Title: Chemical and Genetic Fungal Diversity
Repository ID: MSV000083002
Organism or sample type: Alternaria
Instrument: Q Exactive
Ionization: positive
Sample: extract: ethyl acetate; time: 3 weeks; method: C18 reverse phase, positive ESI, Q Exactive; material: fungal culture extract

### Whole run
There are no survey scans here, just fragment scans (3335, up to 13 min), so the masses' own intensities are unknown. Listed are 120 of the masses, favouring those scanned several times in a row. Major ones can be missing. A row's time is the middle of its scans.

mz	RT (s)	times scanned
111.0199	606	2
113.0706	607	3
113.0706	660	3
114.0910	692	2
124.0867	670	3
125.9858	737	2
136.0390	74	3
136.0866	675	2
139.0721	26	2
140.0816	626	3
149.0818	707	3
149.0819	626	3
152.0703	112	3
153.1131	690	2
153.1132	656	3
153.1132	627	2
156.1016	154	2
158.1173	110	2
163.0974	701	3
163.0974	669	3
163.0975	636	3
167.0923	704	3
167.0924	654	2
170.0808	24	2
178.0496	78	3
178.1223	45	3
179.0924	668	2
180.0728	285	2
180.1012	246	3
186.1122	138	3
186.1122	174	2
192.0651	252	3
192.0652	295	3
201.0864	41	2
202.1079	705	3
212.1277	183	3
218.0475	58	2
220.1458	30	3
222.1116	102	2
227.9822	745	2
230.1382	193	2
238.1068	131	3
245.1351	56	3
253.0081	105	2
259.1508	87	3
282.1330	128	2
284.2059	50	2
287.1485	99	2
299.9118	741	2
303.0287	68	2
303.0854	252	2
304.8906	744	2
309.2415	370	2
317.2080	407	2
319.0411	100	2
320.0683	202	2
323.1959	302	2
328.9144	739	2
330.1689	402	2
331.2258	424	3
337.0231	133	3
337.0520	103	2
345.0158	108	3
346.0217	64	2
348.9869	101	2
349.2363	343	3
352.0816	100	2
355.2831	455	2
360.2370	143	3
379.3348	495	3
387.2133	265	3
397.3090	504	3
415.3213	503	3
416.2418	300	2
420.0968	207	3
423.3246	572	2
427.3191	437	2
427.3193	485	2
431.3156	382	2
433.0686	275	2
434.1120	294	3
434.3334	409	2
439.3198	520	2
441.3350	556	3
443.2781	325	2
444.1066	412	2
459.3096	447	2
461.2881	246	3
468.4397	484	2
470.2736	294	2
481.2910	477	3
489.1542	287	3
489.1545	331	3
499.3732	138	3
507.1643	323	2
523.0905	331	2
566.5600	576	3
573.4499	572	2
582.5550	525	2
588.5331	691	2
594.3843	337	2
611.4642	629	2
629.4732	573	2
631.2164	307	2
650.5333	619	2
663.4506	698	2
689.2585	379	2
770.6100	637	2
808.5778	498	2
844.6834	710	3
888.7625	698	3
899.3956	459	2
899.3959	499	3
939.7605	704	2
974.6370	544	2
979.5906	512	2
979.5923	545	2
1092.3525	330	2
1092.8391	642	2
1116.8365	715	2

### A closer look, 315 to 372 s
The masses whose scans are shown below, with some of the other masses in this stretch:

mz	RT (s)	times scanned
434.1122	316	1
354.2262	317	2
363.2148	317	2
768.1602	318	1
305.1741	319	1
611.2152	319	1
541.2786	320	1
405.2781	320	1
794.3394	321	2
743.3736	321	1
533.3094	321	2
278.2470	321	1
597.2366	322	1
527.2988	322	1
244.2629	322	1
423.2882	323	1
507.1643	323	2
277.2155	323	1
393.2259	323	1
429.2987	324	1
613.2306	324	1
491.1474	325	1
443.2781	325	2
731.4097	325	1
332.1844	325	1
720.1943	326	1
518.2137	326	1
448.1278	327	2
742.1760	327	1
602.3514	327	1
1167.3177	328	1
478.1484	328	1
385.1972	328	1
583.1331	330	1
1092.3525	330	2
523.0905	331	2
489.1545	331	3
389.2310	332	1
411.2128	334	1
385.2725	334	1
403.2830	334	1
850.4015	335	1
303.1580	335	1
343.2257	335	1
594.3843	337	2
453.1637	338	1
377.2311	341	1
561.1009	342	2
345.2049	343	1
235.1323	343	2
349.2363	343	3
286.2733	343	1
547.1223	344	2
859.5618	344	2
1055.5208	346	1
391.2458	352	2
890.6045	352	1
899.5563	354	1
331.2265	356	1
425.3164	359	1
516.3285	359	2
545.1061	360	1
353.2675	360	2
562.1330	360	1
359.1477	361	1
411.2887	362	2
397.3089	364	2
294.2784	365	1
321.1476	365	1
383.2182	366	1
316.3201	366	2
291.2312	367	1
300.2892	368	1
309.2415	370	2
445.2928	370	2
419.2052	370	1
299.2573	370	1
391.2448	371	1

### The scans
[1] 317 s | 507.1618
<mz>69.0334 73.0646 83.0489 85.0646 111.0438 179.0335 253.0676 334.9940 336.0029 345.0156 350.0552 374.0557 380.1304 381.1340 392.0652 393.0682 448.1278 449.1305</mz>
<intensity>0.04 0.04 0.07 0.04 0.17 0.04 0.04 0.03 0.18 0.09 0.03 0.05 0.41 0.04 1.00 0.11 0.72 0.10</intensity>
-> Low-mass fragments fit 111.0438 C6H7O2+, 83.0489 C5H7O+. Formula: undetermined. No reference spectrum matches.

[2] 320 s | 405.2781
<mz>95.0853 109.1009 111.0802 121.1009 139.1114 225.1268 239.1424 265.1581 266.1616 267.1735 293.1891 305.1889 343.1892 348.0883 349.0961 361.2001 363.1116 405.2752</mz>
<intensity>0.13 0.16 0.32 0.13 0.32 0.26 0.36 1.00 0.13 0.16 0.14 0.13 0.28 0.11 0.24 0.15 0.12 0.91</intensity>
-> Best ion formula, uncertain: C28H37O2+.
Peak assignments:
- 405.2752 = C28H37O2+ (precursor)
- 305.1889 = C22H25O+
- 293.1891 = C21H25O+
- 267.1735 = C19H23O+
- 265.1581 = C19H21O+
- 239.1424 = C17H19O+
- 225.1268 = C16H17O+
- 139.1114 = C9H15O+
- 121.1009 = C9H13+
- 111.0802 = C7H11O+
- 109.1009 = C8H13+
- 95.0853 = C7H11+

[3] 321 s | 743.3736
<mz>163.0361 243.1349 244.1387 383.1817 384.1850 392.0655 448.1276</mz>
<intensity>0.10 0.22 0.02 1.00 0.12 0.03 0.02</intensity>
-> Best ion formula, uncertain: C42H56NaO10+. Likely class: Naphthopyrans.
Peak assignments:
- 383.1817 = C21H28NaO5+
- 243.1349 = C14H20NaO2+
- 163.0361 = C7H8NaO3+

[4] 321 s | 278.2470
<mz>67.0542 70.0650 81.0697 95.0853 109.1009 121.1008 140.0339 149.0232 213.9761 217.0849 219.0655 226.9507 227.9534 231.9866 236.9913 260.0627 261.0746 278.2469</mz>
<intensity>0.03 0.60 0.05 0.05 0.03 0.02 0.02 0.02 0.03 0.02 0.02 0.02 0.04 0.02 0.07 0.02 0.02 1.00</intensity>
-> C18H32NO+; most likely C18H31NO as [M+H]+. No structure assigned.
Peak assignments:
- 278.2469 = C18H32NO+ (precursor)
- 109.1009 = C8H13+
- 95.0853 = C7H11+
- 81.0697 = C6H9+
- 70.0650 = C4H8N+
- 67.0542 = C5H7+

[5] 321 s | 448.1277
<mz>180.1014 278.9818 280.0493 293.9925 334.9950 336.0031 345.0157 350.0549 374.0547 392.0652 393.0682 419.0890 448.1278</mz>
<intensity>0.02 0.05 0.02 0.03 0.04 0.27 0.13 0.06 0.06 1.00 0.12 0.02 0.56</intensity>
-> Likely metal adduct ion.

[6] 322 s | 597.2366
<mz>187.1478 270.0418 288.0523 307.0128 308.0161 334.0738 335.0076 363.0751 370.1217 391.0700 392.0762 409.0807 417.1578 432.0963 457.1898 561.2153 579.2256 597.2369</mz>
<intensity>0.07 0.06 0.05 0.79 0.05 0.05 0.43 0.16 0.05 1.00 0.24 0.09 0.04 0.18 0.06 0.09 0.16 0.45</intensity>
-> Mass differences fit H2O to 579.2256. Ranked ion formulas (unconfirmed): C30H37N4O7S+, score 0.31. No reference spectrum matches.

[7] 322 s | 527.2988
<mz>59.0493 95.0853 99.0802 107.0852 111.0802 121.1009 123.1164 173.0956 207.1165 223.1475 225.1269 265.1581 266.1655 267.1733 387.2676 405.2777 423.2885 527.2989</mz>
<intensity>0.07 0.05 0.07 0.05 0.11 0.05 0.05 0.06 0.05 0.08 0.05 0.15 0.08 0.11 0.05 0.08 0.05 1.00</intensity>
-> Best ion formula, uncertain: C29H44NaO7+. This ion alone may not settle the call.
Peak assignments:
- 527.2989 = C29H44NaO7+ (precursor)
- 423.2885 = C28H39O3+
- 405.2777 = C28H37O2+
- 387.2676 = C28H35O+
- 267.1733 = C19H23O+
- 266.1655 = C19H22O+•
- 265.1581 = C19H21O+
- 225.1269 = C16H17O+
- 223.1475 = C17H19+
- 207.1165 = C16H15+
- 173.0956 = C12H13O+
- 123.1164 = C9H15+
- 121.1009 = C9H13+
- 111.0802 = C7H11O+
- 107.0852 = C8H11+
- 99.0802 = C6H11O+
- 95.0853 = C7H11+
- 59.0493 = C3H7O+

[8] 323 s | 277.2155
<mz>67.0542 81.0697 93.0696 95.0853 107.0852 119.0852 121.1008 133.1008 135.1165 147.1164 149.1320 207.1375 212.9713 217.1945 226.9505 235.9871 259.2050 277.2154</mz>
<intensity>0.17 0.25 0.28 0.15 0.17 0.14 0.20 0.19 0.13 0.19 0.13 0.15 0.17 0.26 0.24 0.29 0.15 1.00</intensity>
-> Mass differences fit H2O to 259.2050, C2H4O2 to 217.1945. Low-mass fragments fit 149.1320 C11H17+, 147.1164 C11H15+, 135.1165 C10H15+, 133.1008 C10H13+, 121.1008 C9H13+, 119.0852 C9H11+, 107.0852 C8H11+, 95.0853 C7H11+, 93.0696 C7H9+, 81.0697 C6H9+, 67.0542 C5H7+. Formula: undetermined. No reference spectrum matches.

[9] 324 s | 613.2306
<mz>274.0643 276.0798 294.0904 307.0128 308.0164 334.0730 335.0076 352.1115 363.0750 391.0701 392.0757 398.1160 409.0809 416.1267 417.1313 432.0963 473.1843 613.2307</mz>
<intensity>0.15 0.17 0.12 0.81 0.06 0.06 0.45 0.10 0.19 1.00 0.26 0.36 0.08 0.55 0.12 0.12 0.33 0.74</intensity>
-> Ranked ion formulas (unconfirmed): C30H37N4O8S+, score 0.13. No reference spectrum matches.

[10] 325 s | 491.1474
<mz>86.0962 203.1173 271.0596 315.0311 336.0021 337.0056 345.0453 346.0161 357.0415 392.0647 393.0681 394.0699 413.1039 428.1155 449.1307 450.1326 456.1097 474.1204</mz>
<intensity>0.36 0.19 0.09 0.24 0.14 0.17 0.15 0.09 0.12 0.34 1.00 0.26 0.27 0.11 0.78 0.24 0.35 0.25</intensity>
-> Likely metal adduct ion.

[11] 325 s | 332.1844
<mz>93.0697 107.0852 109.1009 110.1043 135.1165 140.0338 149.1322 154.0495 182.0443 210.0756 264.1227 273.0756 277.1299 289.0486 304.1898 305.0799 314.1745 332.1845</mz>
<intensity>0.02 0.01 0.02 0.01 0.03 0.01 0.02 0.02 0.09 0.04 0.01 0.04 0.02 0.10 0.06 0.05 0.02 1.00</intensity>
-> Composition C19H26NO4+; not identified further.
Peak assignments:
- 332.1845 = C19H26NO4+ (precursor)
- 314.1745 = C19H24NO3+ loss of H2O
- 304.1898 = C18H26NO3+ loss of CO
- 277.1299 = C15H19NO4+•
- 264.1227 = C14H18NO4+ loss of C5H8
- 210.0756 = C10H12NO4+
- 182.0443 = C8H8NO4+
- 154.0495 = C7H8NO3+
- 149.1322 = C11H17+
- 140.0338 = C6H6NO3+
- 135.1165 = C10H15+
- 109.1009 = C8H13+
- 107.0852 = C8H11+
- 93.0697 = C7H9+

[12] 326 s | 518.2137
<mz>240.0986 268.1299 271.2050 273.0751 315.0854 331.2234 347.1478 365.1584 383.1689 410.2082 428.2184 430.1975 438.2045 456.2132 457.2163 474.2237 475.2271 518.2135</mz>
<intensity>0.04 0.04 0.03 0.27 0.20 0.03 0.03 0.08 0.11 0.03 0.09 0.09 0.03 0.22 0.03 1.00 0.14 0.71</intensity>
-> C28H33NNaO7+; most likely C28H33NO7 as [M+Na]+. No structure assigned.
Peak assignments:
- 518.2135 = C28H33NNaO7+ (precursor)
- 474.2237 = C27H33NNaO5+ loss of CO2
- 456.2132 = C27H31NNaO4+ loss of CH2O3
- 430.1975 = C25H29NNaO4+ loss of C3H4O3
- 428.2184 = C26H31NNaO3+ loss of C2H2O4
- 383.1689 = C20H26NNaO5+•
- 365.1584 = C19H25O7+
- 315.0854 = C17H15O6+
- 273.0751 = C15H13O5+
- 268.1299 = C15H19NNaO2+
- 240.0986 = C13H15NNaO2+

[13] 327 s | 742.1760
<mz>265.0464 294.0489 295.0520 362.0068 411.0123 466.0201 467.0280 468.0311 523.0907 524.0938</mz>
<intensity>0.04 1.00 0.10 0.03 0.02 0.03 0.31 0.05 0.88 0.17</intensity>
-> Ranked ion formulas (unconfirmed): C22H42NNaO23P+, score 0.17. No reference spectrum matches.

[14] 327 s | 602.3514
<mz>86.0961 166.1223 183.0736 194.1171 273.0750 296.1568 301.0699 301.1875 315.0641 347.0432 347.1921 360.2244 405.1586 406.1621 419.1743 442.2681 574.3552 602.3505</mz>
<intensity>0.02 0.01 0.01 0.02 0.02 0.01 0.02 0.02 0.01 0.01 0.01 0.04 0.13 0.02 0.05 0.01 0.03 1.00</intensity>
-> Composition C29H49N5NaO7+; not identified further.

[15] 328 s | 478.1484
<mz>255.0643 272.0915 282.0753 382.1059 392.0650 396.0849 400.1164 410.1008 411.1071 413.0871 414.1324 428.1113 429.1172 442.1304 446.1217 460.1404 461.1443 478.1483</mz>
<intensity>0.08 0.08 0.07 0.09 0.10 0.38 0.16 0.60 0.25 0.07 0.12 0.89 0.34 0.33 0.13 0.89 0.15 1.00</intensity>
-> C26H24NO8+; most likely C26H23NO8 as [M+H]+. No structure assigned.
Peak assignments:
- 478.1483 = C26H24NO8+ (precursor)
- 446.1217 = C25H20NO7+ loss of CH4O
- 428.1113 = C25H18NO6+
- 414.1324 = C25H20NO5+ loss of CH2O2 + H2O
- 410.1008 = C25H16NO5+
- 400.1164 = C24H18NO5+ loss of C2H6O3
- 396.0849 = C24H14NO5+
- 382.1059 = C24H16NO4+
- 282.0753 = C16H12NO4+
- 272.0915 = C15H14NO4+
- 255.0643 = C15H11O4+

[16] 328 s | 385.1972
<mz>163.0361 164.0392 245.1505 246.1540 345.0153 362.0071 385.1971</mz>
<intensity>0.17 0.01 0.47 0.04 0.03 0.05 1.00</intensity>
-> C21H30NaO5+; most likely C21H30O5 as [M+Na]+. No structure assigned.
Ranked candidates for C21H30O5 [M+Na]+:
- Talarolutin A, CC1CC(=O)C2=C(O1)OC1(C)CCC3C(C)(C)C(O)CC(=O)C3(C)C1C2 (0.06)
- CC1CC(=O)C2=C(O1)OC1(C)CCC3(O)C(C)(C)CCC(=O)C3(C)C1C2 (0.04)
- something else (0.90)
Peak assignments:
- 385.1971 = C21H30NaO5+ (precursor)
- 245.1505 = C14H22NaO2+
- 163.0361 = C7H8NaO3+

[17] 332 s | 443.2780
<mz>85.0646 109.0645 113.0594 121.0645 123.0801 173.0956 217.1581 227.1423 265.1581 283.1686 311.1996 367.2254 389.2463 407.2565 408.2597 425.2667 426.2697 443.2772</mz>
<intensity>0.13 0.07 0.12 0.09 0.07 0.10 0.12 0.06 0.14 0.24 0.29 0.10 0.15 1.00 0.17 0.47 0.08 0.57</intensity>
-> Composition C27H39O5+; not identified further.
Peak assignments:
- 443.2772 = C27H39O5+ (precursor)
- 425.2667 = C27H37O4+ loss of H2O
- 407.2565 = C27H35O3+ loss of 2 H2O
- 389.2463 = C27H33O2+ loss of 3 H2O
- 367.2254 = C24H31O3+ loss of C3H8O2
- 311.1996 = C21H27O2+
- 283.1686 = C19H23O2+
- 265.1581 = C19H21O+
- 227.1423 = C16H19O+
- 217.1581 = C15H21O+
- 173.0956 = C12H13O+
- 123.0801 = C8H11O+
- 121.0645 = C8H9O+
- 113.0594 = C6H9O2+
- 109.0645 = C7H9O+
- 85.0646 = C5H9O+

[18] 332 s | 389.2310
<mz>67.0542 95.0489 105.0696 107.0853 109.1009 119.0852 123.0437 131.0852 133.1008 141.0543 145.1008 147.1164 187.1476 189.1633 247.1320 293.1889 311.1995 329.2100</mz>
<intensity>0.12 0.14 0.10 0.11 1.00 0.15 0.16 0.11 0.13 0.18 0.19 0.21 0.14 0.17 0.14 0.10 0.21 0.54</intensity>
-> Composition C23H33O5+; not identified further. Likely class: Prenol lipids.
Peak assignments:
- 329.2100 = C21H29O3+ loss of C2H4O2
- 311.1995 = C21H27O2+ loss of C2H6O3
- 293.1889 = C21H25O+
- 247.1320 = C15H19O3+
- 189.1633 = C14H21+
- 187.1476 = C14H19+
- 147.1164 = C11H15+
- 145.1008 = C11H13+
- 141.0543 = C7H9O3+
- 133.1008 = C10H13+
- 131.0852 = C10H11+
- 123.0437 = C7H7O2+
- 119.0852 = C9H11+
- 109.1009 = C8H13+
- 107.0853 = C8H11+
- 105.0696 = C8H9+
- 95.0489 = C6H7O+
- 67.0542 = C5H7+

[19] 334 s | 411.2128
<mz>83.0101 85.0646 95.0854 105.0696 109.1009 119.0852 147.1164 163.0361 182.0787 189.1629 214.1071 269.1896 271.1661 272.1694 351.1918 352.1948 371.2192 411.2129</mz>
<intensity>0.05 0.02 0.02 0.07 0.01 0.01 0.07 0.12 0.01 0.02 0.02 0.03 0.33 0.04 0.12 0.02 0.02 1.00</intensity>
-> C23H32NaO5+; most likely C23H32O5 as [M+Na]+. No structure assigned.
Peak assignments:
- 411.2129 = C23H32NaO5+ (precursor)
- 351.1918 = C21H28NaO3+ loss of C2H4O2
- 271.1661 = C16H24NaO2+
- 269.1896 = C19H25O+
- 189.1629 = C14H21+
- 163.0361 = C7H8NaO3+
- 147.1164 = C11H15+
- 119.0852 = C9H11+
- 105.0696 = C8H9+
- 95.0854 = C7H11+
- 85.0646 = C5H9O+
- 83.0101 = C2H4NaO2+

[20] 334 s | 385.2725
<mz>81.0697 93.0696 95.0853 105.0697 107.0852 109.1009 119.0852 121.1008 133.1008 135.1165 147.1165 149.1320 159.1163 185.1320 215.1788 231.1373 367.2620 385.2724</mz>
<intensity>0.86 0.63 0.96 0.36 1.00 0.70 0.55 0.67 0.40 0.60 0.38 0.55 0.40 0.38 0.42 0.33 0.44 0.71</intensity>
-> Composition C25H37O3+; not identified further.
Peak assignments:
- 385.2724 = C25H37O3+ (precursor)
- 367.2620 = C25H35O2+ loss of H2O
- 231.1373 = C15H19O2+
- 215.1788 = C16H23+
- 185.1320 = C14H17+
- 159.1163 = C12H15+
- 149.1320 = C11H17+
- 147.1165 = C11H15+
- 135.1165 = C10H15+
- 133.1008 = C10H13+
- 121.1008 = C9H13+
- 119.0852 = C9H11+
- 109.1009 = C8H13+
- 107.0852 = C8H11+
- 105.0697 = C8H9+
- 95.0853 = C7H11+
- 93.0696 = C7H9+
- 81.0697 = C6H9+

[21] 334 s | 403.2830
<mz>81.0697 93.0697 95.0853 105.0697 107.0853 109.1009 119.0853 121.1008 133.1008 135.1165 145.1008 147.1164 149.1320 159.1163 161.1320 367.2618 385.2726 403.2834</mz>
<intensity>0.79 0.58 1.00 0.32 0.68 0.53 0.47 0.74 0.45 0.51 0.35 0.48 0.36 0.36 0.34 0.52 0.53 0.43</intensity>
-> Tentatively terpestacin, CC1=CCC2(C)C(=O)C(O)=C(C(C)CO)C2CC=C(C)C(O)CCC(C)=CCC1 (C25H38O4, [M+H]+).
Ranked candidates for C25H38O4 [M+H]+:
- terpestacin, CC1=CCC2(C)C(=O)C(O)=C(C(C)CO)C2CC=C(C)C(O)CCC(C)=CCC1 (0.51)
- something else (0.49)
Peak assignments:
- 403.2834 = C25H39O4+ (precursor)
- 385.2726 = C25H37O3+ loss of H2O
- 367.2618 = C25H35O2+ loss of 2 H2O
- 161.1320 = C12H17+
- 159.1163 = C12H15+
- 149.1320 = C11H17+
- 147.1164 = C11H15+
- 145.1008 = C11H13+
- 135.1165 = C10H15+
- 133.1008 = C10H13+
- 121.1008 = C9H13+
- 119.0853 = C9H11+
- 109.1009 = C8H13+
- 107.0853 = C8H11+
- 105.0697 = C8H9+
- 95.0853 = C7H11+
- 93.0697 = C7H9+
- 81.0697 = C6H9+

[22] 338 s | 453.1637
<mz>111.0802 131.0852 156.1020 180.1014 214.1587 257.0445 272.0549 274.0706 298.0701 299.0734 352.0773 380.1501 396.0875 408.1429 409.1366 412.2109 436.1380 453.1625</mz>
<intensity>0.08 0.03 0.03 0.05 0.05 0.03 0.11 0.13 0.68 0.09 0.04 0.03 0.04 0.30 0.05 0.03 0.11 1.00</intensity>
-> C24H25N2O7+; most likely C24H24N2O7 as [M+H]+. No structure assigned.
Peak assignments:
- 453.1625 = C24H25N2O7+ (precursor)
- 436.1380 = C24H22NO7+ loss of NH3
- 408.1429 = C23H22NO6+ loss of CH3NO
- 298.0701 = C16H12NO5+
- 274.0706 = C14H12NO5+
- 272.0549 = C14H10NO5+
- 257.0445 = C14H9O5+
- 214.1587 = C15H20N+
- 180.1014 = C10H14NO2+
- 156.1020 = C8H14NO2+
- 131.0852 = C10H11+
- 111.0802 = C7H11O+

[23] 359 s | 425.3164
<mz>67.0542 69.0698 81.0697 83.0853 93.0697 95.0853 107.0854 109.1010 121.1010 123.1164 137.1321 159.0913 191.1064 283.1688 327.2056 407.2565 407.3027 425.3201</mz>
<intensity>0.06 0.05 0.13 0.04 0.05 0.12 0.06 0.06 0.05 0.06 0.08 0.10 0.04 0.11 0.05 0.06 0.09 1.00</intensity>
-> Ranked ion formulas (unconfirmed): C27H41N2O2+, score 0.71. If C27H41N2O2+: assigned ions: 327.2056 C20H27N2O2+, 283.1688 C19H23O2+, 191.1064 C12H15O2+, 159.0913 C10H11N2+, 137.1321 C10H17+, 123.1164 C9H15+, 121.1010 C9H13+, 109.1010 C8H13+, 107.0854 C8H11+, 95.0853 C7H11+, 93.0697 C7H9+, 83.0853 C6H11+, 81.0697 C6H9+, 69.0698 C5H9+, 67.0542 C5H7+. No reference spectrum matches.

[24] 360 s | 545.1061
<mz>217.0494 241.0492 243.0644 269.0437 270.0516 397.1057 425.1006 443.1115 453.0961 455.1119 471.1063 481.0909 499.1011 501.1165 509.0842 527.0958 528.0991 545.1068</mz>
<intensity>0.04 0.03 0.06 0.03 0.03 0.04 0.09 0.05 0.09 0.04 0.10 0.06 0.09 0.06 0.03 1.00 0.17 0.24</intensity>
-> Composition C29H21O11+; not identified further.
Peak assignments:
- 545.1068 = C29H21O11+ (precursor)
- 527.0958 = C29H19O10+ loss of H2O
- 501.1165 = C28H21O9+ loss of CO2
- 499.1011 = C28H19O9+ loss of CH2O2
- 481.0909 = C28H17O8+ loss of CH2O2 + H2O
- 471.1063 = C27H19O8+ loss of C2H2O3
- 453.0961 = C27H17O7+ loss of C2H4O4
- 443.1115 = C26H19O7+
- 425.1006 = C26H17O6+
- 397.1057 = C25H17O5+
- 243.0644 = C14H11O4+

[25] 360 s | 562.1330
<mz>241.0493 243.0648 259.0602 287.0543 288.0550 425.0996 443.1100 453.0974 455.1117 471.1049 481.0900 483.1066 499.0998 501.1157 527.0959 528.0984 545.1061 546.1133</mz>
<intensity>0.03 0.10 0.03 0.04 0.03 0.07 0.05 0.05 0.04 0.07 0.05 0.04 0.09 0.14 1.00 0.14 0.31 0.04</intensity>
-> C29H24NO11+; most likely C29H20O11 as [M+NH4]+. No structure assigned.
Peak assignments:
- 545.1061 = C29H21O11+ loss of NH3
- 527.0959 = C29H19O10+ loss of H2O + NH3
- 501.1157 = C28H21O9+ loss of CH3NO2
- 499.0998 = C28H19O9+ loss of CH5NO2
- 483.1066 = C28H19O8+ loss of CH5NO3
- 481.0900 = C28H17O8+
- 471.1049 = C27H19O8+ loss of C2H5NO3
- 453.0974 = C27H17O7+
- 443.1100 = C26H19O7+
- 425.0996 = C26H17O6+
- 287.0543 = C15H11O6+
- 243.0648 = C14H11O4+

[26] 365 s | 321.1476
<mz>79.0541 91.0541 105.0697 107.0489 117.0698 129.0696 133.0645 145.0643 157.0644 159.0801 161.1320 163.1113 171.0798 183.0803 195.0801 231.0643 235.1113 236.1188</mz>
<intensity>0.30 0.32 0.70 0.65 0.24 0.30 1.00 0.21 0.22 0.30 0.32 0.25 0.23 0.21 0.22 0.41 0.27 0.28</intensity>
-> Best ion formula, uncertain: C21H21O3+.
Peak assignments:
- 236.1188 = C17H16O+•
- 235.1113 = C17H15O+ loss of C4H6O2
- 195.0801 = C14H11O+
- 183.0803 = C13H11O+
- 171.0798 = C12H11O+
- 163.1113 = C11H15O+
- 159.0801 = C11H11O+
- 157.0644 = C11H9O+
- 145.0643 = C10H9O+
- 133.0645 = C9H9O+
- 129.0696 = C10H9+
- 117.0698 = C9H9+
- 107.0489 = C7H7O+
- 105.0697 = C8H9+
- 91.0541 = C7H7+
- 79.0541 = C6H7+

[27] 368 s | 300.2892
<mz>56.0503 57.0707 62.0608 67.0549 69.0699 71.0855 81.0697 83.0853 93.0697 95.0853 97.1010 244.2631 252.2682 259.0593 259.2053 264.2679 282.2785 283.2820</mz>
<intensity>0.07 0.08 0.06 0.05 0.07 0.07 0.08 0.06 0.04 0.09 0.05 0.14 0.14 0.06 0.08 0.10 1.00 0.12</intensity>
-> C18H38NO2+; most likely C18H37NO2 as [M+H]+. No structure assigned.
Peak assignments:
- 282.2785 = C18H36NO+ loss of H2O
- 264.2679 = C18H34N+ loss of 2 H2O
- 252.2682 = C17H34N+ loss of CH4O2
- 244.2631 = C15H34NO+ loss of C3H4O
- 97.1010 = C7H13+
- 95.0853 = C7H11+
- 93.0697 = C7H9+
- 83.0853 = C6H11+
- 81.0697 = C6H9+
- 71.0855 = C5H11+
- 69.0699 = C5H9+
- 67.0549 = C5H7+
- 62.0608 = C2H8NO+
- 57.0707 = C4H9+
- 56.0503 = C3H6N+

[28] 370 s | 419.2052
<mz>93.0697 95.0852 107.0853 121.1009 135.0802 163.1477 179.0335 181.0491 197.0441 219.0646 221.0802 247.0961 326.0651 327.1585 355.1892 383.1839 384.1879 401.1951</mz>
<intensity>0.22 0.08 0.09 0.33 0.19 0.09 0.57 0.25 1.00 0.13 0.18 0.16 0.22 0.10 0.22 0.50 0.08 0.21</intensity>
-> C23H31O7+; most likely C23H30O7 as [M+H]+. No structure assigned.
Peak assignments:
- 401.1951 = C23H29O6+ loss of H2O
- 383.1839 = C23H27O5+ loss of 2 H2O
- 355.1892 = C22H27O4+ loss of CH2O2 + H2O
- 327.1585 = C20H23O4+ loss of C3H8O3
- 247.0961 = C14H15O4+
- 221.0802 = C12H13O4+
- 219.0646 = C12H11O4+
- 197.0441 = C9H9O5+
- 181.0491 = C9H9O4+
- 179.0335 = C9H7O4+
- 163.1477 = C12H19+
- 135.0802 = C9H11O+
- 121.1009 = C9H13+
- 107.0853 = C8H11+
- 95.0852 = C7H11+
- 93.0697 = C7H9+

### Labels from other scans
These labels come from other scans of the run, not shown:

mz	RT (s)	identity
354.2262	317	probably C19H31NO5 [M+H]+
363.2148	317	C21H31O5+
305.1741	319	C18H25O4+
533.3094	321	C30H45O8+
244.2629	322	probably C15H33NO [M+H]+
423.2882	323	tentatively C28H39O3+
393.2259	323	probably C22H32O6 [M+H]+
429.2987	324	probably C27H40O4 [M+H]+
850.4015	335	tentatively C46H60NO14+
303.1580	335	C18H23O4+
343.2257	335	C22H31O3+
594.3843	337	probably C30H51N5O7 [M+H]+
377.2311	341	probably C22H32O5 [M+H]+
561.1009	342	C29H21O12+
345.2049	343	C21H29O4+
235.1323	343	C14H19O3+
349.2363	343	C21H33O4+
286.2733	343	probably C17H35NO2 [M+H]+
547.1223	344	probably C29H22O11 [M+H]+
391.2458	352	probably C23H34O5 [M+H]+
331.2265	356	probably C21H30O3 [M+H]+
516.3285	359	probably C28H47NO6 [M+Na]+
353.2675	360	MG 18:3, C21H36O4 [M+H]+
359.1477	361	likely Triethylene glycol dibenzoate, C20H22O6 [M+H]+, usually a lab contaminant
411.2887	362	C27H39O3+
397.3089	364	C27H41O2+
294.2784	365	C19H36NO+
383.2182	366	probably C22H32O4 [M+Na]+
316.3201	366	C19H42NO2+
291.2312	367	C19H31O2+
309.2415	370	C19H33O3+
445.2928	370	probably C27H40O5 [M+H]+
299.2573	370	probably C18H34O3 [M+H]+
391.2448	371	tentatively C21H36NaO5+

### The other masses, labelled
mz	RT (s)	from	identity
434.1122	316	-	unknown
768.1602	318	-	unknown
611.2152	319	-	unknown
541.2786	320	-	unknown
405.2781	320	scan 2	tentatively C28H37O2+
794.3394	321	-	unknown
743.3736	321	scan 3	tentatively C42H56NaO10+
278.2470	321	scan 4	probably C18H31NO [M+H]+
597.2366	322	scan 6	unknown
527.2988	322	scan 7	tentatively C29H44NaO7+
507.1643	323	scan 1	unknown
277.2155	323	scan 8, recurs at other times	unknown (perhaps background, or a peak's tail)
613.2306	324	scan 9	unknown
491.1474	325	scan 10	probably a metal adduct ion
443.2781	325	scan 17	C27H39O5+
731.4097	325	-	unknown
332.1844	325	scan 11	C19H26NO4+
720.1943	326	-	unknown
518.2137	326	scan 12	probably C28H33NO7 [M+Na]+
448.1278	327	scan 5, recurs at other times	probably a metal adduct ion (perhaps background, or a peak's tail)
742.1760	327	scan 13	unknown
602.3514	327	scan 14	probably C29H49N5NaO7+
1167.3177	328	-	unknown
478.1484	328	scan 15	probably C26H23NO8 [M+H]+
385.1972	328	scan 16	probably C21H30O5 [M+Na]+
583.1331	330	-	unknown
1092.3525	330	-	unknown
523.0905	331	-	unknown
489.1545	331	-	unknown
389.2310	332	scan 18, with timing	probably [M+H]+ of the molecule that gives 411.2128 (C23H32O5)
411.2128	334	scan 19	probably C23H32O5 [M+Na]+
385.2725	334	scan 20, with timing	probably [M+H-H2O]+ of the molecule that gives 403.2830 (tentatively terpestacin)
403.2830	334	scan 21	tentatively terpestacin, C25H38O4 [M+H]+
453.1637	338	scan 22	probably C24H24N2O7 [M+H]+
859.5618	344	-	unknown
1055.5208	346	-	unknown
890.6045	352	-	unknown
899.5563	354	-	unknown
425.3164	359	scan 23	unknown
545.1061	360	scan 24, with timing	probably [M+H]+ of the molecule that gives 562.1330 (C29H20O11)
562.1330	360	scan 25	probably C29H20O11 [M+NH4]+
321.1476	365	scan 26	tentatively C21H21O3+
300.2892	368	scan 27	probably C18H37NO2 [M+H]+
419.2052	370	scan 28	probably C23H30O7 [M+H]+

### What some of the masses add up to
- At 334 s, 2 masses probably come from one molecule, C23H32O5: 411.2128 [M+Na]+ and 389.2310 [M+H]+.
- At 334 s, 2 masses probably come from one molecule, tentatively terpestacin (C25H38O4): 403.2830 [M+H]+ and 385.2725 [M+H-H2O]+.
- At 360 s, 2 masses probably come from one molecule, C29H20O11: 562.1330 [M+NH4]+ and 545.1061 [M+H]+.